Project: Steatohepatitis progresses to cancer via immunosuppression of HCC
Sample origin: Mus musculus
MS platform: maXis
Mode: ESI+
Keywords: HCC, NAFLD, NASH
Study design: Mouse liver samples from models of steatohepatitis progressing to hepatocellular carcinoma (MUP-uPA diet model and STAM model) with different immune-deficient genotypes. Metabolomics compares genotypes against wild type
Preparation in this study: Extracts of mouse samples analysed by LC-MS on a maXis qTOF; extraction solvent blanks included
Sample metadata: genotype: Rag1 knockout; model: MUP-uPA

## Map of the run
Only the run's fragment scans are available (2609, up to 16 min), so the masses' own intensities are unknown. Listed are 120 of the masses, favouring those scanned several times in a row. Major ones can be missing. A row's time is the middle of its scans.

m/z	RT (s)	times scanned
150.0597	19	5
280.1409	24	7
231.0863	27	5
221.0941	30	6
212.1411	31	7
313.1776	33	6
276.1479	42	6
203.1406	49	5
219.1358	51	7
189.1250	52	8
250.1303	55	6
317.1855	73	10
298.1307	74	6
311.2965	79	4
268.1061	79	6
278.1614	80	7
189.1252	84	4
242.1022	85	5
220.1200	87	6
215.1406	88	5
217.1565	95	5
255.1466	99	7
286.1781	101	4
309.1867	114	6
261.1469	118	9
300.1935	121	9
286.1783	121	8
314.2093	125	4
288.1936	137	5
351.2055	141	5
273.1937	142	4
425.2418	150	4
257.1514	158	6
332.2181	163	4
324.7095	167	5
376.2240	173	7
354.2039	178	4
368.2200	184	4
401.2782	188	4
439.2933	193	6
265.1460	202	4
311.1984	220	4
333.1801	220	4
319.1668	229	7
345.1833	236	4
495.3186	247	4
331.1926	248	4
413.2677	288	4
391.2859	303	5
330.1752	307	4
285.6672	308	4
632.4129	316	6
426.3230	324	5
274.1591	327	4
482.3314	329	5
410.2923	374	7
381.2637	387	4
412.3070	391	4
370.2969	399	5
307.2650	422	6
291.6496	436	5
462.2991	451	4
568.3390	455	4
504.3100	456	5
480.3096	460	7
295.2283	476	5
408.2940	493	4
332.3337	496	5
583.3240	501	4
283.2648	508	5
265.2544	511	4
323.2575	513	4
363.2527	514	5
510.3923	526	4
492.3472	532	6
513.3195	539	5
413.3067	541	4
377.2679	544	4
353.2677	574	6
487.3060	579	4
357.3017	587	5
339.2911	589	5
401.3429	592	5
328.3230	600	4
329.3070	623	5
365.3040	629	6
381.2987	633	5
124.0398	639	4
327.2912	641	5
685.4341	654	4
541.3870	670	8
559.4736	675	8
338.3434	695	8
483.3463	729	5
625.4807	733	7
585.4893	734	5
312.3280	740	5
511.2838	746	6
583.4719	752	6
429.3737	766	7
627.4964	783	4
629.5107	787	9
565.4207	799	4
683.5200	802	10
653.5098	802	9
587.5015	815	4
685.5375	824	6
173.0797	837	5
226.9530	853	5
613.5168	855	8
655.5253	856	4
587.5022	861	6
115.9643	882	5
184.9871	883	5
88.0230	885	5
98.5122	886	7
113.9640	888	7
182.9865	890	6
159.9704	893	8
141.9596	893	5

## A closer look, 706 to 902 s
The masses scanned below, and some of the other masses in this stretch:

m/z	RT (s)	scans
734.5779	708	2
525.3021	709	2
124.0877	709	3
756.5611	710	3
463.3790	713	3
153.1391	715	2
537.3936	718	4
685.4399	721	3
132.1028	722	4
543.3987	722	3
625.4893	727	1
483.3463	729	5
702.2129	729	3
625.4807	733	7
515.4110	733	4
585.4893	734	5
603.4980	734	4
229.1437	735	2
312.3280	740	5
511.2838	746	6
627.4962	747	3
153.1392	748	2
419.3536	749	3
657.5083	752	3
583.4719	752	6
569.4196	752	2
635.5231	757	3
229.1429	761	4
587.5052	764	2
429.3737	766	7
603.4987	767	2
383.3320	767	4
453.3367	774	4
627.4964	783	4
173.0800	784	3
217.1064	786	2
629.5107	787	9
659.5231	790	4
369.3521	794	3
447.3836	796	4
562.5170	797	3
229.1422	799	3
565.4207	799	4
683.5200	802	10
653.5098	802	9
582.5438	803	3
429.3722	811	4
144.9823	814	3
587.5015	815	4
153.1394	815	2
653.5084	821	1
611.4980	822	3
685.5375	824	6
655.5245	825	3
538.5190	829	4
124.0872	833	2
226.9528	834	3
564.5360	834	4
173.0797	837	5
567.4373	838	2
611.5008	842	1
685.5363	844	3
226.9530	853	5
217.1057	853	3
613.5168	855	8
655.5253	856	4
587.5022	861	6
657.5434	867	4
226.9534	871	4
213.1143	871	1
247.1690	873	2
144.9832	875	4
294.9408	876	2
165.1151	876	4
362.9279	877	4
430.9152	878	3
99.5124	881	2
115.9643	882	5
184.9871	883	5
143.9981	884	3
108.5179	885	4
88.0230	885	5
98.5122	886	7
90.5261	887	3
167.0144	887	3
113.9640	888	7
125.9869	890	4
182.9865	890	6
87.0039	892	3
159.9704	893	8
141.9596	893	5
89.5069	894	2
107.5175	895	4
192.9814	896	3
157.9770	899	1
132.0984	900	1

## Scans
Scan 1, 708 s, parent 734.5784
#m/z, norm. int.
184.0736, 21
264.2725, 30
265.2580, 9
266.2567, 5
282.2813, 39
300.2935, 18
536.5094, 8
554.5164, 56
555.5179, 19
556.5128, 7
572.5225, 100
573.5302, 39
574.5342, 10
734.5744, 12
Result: Likely formula C40H79NO10 ([M+H]+, ion C40H80NO10+). Likely class: Sphingolipids.
Assigned peaks:
- 264.2725: C18H34N+
- 282.2813: C18H36NO+
- 300.2935: C18H38NO2+
- 536.5094: C34H66NO3+
- 554.5164: C34H68NO4+
- 556.5128: C37H66NO2+
- 572.5225: C34H70NO5+
- 573.5302: C38H69O3+
- 734.5744: precursor

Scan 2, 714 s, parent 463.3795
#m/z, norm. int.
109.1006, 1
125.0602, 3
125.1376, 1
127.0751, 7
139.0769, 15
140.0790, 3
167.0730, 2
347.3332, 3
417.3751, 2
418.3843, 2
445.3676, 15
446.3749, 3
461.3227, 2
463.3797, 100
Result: Ion formula probably C29H51O4+.
Assigned peaks:
- 109.1006: C8H13+
- 125.0602: C7H9O2+
- 127.0751: C7H11O2+
- 139.0769: C8H11O2+
- 167.0730: C9H11O3+
- 347.3332: C24H43O+
- 417.3751: C28H49O2+
- 445.3676: C29H49O3+
- 463.3797: precursor

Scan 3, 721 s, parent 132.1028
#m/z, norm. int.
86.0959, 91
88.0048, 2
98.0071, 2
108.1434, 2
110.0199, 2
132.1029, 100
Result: Likely formula C6H13NO2 ([M+H]+, ion C6H14NO2+). Likely class: Carboxylic acids and derivatives.
Ranked candidates for C6H13NO2 [M+H]+:
- Isoleucine, CCC(C)C(N)C(=O)O (0.30)
- Leucine, CC(C)CC(N)C(=O)O (0.05)
- something else (0.65)
Assigned peaks:
- 86.0959: C5H12N+
- 132.1029: precursor

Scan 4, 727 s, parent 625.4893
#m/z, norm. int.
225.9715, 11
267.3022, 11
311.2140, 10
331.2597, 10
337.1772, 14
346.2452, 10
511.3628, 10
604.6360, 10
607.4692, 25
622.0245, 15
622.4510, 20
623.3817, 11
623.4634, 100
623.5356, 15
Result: Ion formula probably C40H65O5+. A better scan would help confirm this.

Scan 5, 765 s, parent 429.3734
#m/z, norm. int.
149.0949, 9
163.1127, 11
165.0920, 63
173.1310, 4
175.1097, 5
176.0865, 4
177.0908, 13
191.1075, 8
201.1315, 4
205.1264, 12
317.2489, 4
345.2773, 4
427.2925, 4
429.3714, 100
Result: Ion formula C29H49O2+; adduct and structure open. Likely class: Prenol lipids.
Ranked candidates for C29H48O2 [M+H]+:
- Cc1c(C)c2c(c(C)c1O)CCC(C)(C=CCC(C)CCCC(C)CCCC(C)C)O2 (0.26)
- something else (0.74)
Assigned peaks:
- 163.1127: C11H15O+
- 165.0920: C10H13O2+
- 177.0908: C11H13O2+
- 191.1075: C12H15O2+
- 317.2489: C21H33O2+
- 345.2773: C23H37O2+
- 429.3714: precursor

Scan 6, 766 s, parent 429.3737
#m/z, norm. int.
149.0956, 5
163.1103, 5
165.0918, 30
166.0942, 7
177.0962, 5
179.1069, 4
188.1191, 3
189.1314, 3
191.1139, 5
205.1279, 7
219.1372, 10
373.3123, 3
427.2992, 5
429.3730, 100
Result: Ion formula C29H49O2+; adduct and structure open.
Assigned peaks:
- 149.0956: C10H13O+
- 165.0918: C10H13O2+
- 179.1069: C11H15O2+
- 219.1372: C14H19O2+
- 373.3123: C25H41O2+

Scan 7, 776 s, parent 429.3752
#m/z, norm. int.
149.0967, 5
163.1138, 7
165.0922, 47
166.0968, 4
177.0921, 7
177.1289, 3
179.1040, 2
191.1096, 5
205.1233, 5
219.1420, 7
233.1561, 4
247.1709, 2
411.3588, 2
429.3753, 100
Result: Ion formula C29H49O2+; adduct and structure open.
Assigned peaks:
- 149.0967: C10H13O+
- 163.1138: C11H15O+
- 165.0922: C10H13O2+
- 177.0921: C11H13O2+
- 177.1289: C12H17O+
- 191.1096: C12H15O2+
- 205.1233: C13H17O2+
- 233.1561: C15H21O2+
- 247.1709: C16H23O2+
- 429.3753: precursor

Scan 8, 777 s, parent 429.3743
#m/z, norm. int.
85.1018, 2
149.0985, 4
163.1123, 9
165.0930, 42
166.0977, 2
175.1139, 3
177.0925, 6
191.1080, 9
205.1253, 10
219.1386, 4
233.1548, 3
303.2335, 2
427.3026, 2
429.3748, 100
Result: Ion formula C29H49O2+; adduct and structure open.
Ranked candidates:
- Cc1c(C)c2c(c(C)c1O)C=CC(C)(CCCC(C)CCCC(C)CCCC(C)C)O2 as [M+H]+ (0.12)
- Tocopherylquinone, CC1=C(C)C(=O)C(CCC(C)(O)CCCC(C)CCCC(C)CCCC(C)C)=C(C)C1=O as [M+H-H2O]+ (0.09)
- Cc1c(C)c2c(c(C)c1O)CCC(C)(CCCC(C)CCCC(C)CCCC(C)(C)O)O2 as [M+H-H2O]+ (0.04)
- 13-hydroxy-alpha-tocopherol, Cc1c(C)c2c(c(C)c1O)CCC(C)(CCCC(C)CCCC(C)CCCC(C)CO)O2 as [M+H-H2O]+ (0.03)
- something else (0.72)
Assigned peaks:
- 85.1018: C6H13+
- 149.0985: C10H13O+
- 163.1123: C11H15O+
- 165.0930: C10H13O2+
- 175.1139: C12H15O+
- 177.0925: C11H13O2+
- 191.1080: C12H15O2+
- 205.1253: C13H17O2+
- 219.1386: C14H19O2+
- 233.1548: C15H21O2+
- 303.2335: C20H31O2+
- 429.3748: precursor

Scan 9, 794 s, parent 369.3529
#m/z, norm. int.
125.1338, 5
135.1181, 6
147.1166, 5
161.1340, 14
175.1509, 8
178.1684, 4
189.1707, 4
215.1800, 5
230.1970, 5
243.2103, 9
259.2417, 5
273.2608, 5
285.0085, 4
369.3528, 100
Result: Ion formula C27H45+; adduct and structure open. Likely class: Steroids and steroid derivatives.
Assigned peaks:
- 125.1338: C9H17+
- 135.1181: C10H15+
- 147.1166: C11H15+
- 161.1340: C12H17+
- 175.1509: C13H19+
- 215.1800: C16H23+
- 243.2103: C18H27+
- 259.2417: C19H31+
- 273.2608: C20H33+
- 369.3528: precursor

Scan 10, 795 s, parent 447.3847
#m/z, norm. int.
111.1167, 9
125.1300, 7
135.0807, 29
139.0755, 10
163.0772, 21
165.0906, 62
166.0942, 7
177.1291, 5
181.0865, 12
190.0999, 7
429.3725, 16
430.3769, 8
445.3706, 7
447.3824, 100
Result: Ion formula probably C29H51O3+.
Assigned peaks:
- 111.1167: C8H15+
- 135.0807: C9H11O+
- 139.0755: C8H11O2+
- 163.0772: C10H11O2+
- 165.0906: C10H13O2+
- 177.1291: C12H17O+
- 181.0865: C10H13O3+
- 429.3725: C29H49O2+
- 447.3824: precursor

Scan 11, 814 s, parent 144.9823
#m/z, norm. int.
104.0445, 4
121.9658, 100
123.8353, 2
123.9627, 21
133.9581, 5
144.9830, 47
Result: Likely inorganic or metal-containing ion.

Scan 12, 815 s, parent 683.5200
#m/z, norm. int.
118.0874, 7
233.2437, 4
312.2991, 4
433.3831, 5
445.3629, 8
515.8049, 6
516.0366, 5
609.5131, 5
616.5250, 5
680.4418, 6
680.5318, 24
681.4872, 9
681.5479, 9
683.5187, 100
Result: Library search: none. No formula scored well. Small ions: 118.0874 C5H12NO2+.

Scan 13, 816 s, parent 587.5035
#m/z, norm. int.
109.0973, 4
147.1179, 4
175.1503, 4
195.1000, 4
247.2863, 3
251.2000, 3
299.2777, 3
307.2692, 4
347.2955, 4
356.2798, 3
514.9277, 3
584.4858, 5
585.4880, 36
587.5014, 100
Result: Ion formula probably C38H67O4+. A better scan would help confirm this.

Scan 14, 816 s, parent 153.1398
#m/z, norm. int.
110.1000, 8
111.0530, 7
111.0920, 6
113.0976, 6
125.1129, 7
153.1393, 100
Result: Ion formula probably C9H17N2+.

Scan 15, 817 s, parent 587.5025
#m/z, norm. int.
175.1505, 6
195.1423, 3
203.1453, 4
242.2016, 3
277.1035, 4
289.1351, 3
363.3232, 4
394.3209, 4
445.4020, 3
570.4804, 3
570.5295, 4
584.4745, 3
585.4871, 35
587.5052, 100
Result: Ion formula probably C38H67O4+. A better scan would help confirm this.

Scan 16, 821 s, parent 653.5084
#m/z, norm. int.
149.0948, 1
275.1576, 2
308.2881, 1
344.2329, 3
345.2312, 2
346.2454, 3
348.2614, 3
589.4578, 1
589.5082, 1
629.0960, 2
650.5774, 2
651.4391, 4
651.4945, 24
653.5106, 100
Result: Ion formula probably C40H70NaO5+. Another ion of the same compound would help confirm this.

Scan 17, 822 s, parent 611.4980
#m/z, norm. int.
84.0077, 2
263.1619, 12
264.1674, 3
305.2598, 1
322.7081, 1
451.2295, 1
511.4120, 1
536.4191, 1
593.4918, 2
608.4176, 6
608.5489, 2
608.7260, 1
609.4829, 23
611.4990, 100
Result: Ion formula probably C40H65O4+. What was isolated is the M+2 isotope of that ion.

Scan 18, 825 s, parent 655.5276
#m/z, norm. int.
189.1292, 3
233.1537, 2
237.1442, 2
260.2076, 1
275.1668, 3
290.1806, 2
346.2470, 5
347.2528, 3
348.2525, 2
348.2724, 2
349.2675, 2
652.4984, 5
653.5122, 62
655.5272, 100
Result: Ion formula probably C42H71O5+. A better scan would help confirm this.

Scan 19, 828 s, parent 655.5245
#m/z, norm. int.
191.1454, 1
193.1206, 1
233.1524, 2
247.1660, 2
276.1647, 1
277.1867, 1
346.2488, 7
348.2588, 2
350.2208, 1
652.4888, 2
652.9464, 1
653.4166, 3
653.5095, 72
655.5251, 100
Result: Ion formula probably C42H71O5+. A better scan would help confirm this.

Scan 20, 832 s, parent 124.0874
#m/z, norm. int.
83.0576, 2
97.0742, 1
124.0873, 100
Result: Ion formula C6H10N3+; adduct and structure open. A better scan would help confirm this.

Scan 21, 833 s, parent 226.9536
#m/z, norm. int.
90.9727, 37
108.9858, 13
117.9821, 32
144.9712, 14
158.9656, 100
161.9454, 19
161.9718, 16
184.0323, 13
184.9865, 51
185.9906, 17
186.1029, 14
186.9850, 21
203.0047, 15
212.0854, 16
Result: Likely salt cluster ion. A better scan would help confirm this.

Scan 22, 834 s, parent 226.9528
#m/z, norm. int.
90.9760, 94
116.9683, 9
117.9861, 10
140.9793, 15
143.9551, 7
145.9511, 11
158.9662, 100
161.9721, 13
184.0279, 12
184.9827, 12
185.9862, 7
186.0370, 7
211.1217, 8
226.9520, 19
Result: Likely salt cluster ion.

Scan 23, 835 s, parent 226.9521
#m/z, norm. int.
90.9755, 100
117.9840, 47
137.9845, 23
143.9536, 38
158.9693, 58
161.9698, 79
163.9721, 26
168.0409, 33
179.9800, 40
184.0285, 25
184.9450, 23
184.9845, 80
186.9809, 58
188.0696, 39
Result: Likely salt cluster ion.

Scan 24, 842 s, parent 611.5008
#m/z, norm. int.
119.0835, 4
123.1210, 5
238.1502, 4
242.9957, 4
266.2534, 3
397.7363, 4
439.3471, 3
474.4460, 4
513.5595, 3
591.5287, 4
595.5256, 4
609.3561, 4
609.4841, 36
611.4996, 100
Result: Ion formula probably C38H68NaO4+. Another ion of the same compound would help confirm this.

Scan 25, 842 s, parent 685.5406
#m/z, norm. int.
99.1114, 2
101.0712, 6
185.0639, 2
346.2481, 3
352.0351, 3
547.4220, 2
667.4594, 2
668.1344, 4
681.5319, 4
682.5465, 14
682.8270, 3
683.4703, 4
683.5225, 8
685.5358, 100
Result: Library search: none. No formula scored well. Small ions: 101.0712 C4H9N2O+.

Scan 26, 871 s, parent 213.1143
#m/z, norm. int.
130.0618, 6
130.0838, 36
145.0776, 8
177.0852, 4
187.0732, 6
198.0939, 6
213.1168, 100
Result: Ion formula probably C12H13N4+.

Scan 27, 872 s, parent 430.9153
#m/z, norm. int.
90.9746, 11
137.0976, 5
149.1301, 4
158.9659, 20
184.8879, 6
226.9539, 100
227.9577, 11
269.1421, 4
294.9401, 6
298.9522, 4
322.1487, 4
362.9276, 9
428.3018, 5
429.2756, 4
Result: Likely salt cluster ion.

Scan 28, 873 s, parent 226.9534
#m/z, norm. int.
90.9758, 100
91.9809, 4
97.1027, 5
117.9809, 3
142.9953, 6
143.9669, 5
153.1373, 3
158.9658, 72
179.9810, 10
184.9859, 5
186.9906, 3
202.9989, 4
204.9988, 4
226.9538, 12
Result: Likely salt cluster ion.

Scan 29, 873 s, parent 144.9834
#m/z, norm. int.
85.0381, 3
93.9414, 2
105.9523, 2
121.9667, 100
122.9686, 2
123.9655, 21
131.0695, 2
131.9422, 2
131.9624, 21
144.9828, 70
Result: Likely inorganic or metal-containing ion.

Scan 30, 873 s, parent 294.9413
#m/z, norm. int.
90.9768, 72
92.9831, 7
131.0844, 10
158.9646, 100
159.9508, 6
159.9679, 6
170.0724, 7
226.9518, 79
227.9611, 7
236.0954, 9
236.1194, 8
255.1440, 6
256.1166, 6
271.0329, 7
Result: Likely salt cluster ion.

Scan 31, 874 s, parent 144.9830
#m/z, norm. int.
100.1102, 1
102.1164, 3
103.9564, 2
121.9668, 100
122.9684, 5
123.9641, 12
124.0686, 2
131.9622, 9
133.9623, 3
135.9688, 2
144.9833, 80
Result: Likely inorganic or metal-containing ion.

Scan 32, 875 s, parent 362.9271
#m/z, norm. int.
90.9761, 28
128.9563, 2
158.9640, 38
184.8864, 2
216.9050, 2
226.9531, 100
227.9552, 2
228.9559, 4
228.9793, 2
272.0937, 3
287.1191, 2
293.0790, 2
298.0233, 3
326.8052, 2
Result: Likely salt cluster ion.

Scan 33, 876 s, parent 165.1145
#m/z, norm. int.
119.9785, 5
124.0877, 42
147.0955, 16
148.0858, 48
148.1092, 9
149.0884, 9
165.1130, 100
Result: Ion formula C8H13N4+; adduct and structure open. A better scan would help confirm this.

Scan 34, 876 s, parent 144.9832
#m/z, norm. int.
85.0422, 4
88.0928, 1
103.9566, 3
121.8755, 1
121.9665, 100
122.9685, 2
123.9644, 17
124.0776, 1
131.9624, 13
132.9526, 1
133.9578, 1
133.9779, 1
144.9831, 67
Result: Likely inorganic or metal-containing ion.

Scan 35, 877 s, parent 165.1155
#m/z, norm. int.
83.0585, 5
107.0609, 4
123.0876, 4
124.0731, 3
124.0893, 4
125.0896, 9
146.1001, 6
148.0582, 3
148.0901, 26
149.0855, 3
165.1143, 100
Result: Ion formula probably C8H13N4+. A better scan would help confirm this.

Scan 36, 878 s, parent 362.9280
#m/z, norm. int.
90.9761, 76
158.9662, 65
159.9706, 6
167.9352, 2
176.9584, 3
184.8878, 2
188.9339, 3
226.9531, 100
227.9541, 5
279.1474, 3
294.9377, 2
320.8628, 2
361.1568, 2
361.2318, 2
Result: Likely salt cluster ion.

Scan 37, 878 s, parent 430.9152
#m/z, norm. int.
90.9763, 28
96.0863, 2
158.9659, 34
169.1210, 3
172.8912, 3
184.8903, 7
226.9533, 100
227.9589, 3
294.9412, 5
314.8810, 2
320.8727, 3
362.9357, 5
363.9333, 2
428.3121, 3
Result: Likely salt cluster ion.

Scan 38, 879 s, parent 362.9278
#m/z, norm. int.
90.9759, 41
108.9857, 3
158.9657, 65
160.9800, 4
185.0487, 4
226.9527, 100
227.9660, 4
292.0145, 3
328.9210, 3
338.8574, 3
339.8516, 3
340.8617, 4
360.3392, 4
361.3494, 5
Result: Likely salt cluster ion.

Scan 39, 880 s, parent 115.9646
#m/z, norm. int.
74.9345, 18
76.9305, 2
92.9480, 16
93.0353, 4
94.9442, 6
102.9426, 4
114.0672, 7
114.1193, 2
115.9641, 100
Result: Likely inorganic or metal-containing ion. A better scan would help confirm this.

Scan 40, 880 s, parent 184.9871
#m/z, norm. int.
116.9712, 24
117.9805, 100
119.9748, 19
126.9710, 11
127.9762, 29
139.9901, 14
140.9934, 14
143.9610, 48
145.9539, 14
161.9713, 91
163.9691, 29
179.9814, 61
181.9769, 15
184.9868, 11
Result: Likely inorganic or metal-containing ion.

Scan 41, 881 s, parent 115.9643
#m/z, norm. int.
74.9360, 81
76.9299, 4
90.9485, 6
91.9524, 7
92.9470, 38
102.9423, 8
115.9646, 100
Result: Likely inorganic or metal-containing ion. A better scan would help confirm this.

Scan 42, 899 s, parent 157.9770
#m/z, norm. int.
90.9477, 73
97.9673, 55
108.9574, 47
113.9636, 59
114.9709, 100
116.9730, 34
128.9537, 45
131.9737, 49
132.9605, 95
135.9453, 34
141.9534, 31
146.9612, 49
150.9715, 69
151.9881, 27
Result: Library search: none. No formula scored well. Neutral losses: HNCO to 114.9709.

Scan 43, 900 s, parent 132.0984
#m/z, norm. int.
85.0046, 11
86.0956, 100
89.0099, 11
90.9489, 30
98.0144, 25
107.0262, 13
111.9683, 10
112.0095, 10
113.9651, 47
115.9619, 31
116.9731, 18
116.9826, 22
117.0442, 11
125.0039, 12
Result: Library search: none. No formula scored well.

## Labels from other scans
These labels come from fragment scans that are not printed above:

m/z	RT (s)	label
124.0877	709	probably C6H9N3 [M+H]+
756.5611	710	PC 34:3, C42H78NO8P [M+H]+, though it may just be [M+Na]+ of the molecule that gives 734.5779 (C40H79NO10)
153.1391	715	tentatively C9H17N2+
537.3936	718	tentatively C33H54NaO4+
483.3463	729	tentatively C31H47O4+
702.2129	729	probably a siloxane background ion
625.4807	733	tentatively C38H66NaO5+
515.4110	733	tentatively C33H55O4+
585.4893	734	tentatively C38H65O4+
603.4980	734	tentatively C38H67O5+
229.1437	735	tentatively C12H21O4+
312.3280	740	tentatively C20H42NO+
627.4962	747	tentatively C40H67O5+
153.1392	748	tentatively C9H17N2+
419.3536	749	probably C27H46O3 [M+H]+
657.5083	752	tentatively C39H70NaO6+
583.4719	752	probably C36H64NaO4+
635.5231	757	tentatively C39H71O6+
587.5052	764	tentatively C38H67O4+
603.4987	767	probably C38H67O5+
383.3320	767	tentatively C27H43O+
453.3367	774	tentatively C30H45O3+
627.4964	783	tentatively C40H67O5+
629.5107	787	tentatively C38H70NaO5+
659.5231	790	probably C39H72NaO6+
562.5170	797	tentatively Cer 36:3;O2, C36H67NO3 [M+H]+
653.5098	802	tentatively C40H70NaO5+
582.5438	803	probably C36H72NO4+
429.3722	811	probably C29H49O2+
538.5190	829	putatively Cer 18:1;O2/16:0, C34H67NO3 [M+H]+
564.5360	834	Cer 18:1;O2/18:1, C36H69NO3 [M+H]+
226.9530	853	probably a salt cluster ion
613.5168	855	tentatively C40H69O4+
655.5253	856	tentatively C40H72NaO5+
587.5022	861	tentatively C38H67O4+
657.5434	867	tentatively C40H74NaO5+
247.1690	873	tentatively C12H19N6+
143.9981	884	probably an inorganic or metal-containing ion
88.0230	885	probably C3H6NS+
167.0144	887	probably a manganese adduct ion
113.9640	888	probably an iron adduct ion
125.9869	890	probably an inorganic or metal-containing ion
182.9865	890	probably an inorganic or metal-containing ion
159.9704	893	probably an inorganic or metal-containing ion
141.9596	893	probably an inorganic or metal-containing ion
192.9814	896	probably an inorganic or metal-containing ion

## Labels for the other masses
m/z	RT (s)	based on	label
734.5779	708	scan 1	probably C40H79NO10 [M+H]+
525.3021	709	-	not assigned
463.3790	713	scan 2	tentatively C29H51O4+
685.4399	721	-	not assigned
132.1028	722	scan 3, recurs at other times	probably C6H13NO2 [M+H]+ (perhaps background, or a peak's tail)
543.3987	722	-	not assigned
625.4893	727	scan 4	tentatively C40H65O5+
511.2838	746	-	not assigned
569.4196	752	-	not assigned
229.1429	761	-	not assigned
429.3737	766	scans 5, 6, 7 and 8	C29H49O2+
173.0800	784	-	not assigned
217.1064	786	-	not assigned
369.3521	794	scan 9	C27H45+
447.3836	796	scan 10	tentatively C29H51O3+
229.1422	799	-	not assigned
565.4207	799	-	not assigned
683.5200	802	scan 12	not assigned
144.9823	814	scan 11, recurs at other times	probably an inorganic or metal-containing ion (perhaps background, or a peak's tail)
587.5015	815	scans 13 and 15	tentatively C38H67O4+
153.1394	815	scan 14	tentatively C9H17N2+
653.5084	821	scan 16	tentatively C40H70NaO5+
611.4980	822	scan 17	perhaps an isotope peak of C40H65O4+
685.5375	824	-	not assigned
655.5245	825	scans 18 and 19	tentatively C42H71O5+
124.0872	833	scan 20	probably C6H10N3+
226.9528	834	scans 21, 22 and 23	probably a salt cluster ion
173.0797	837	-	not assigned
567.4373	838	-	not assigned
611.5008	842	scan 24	tentatively C38H68NaO4+
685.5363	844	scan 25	not assigned
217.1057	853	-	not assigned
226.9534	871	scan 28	probably a salt cluster ion
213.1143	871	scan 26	tentatively C12H13N4+
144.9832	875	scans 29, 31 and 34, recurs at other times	probably an inorganic or metal-containing ion (perhaps background, or a peak's tail)
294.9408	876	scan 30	probably a salt cluster ion
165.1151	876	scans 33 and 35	probably C8H13N4+
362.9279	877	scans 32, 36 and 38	probably a salt cluster ion
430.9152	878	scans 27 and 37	probably a salt cluster ion
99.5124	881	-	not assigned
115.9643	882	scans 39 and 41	probably an inorganic or metal-containing ion
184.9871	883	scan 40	probably an inorganic or metal-containing ion
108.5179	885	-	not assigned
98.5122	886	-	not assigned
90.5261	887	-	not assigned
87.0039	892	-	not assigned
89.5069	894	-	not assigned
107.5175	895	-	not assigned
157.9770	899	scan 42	not assigned
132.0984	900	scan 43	not assigned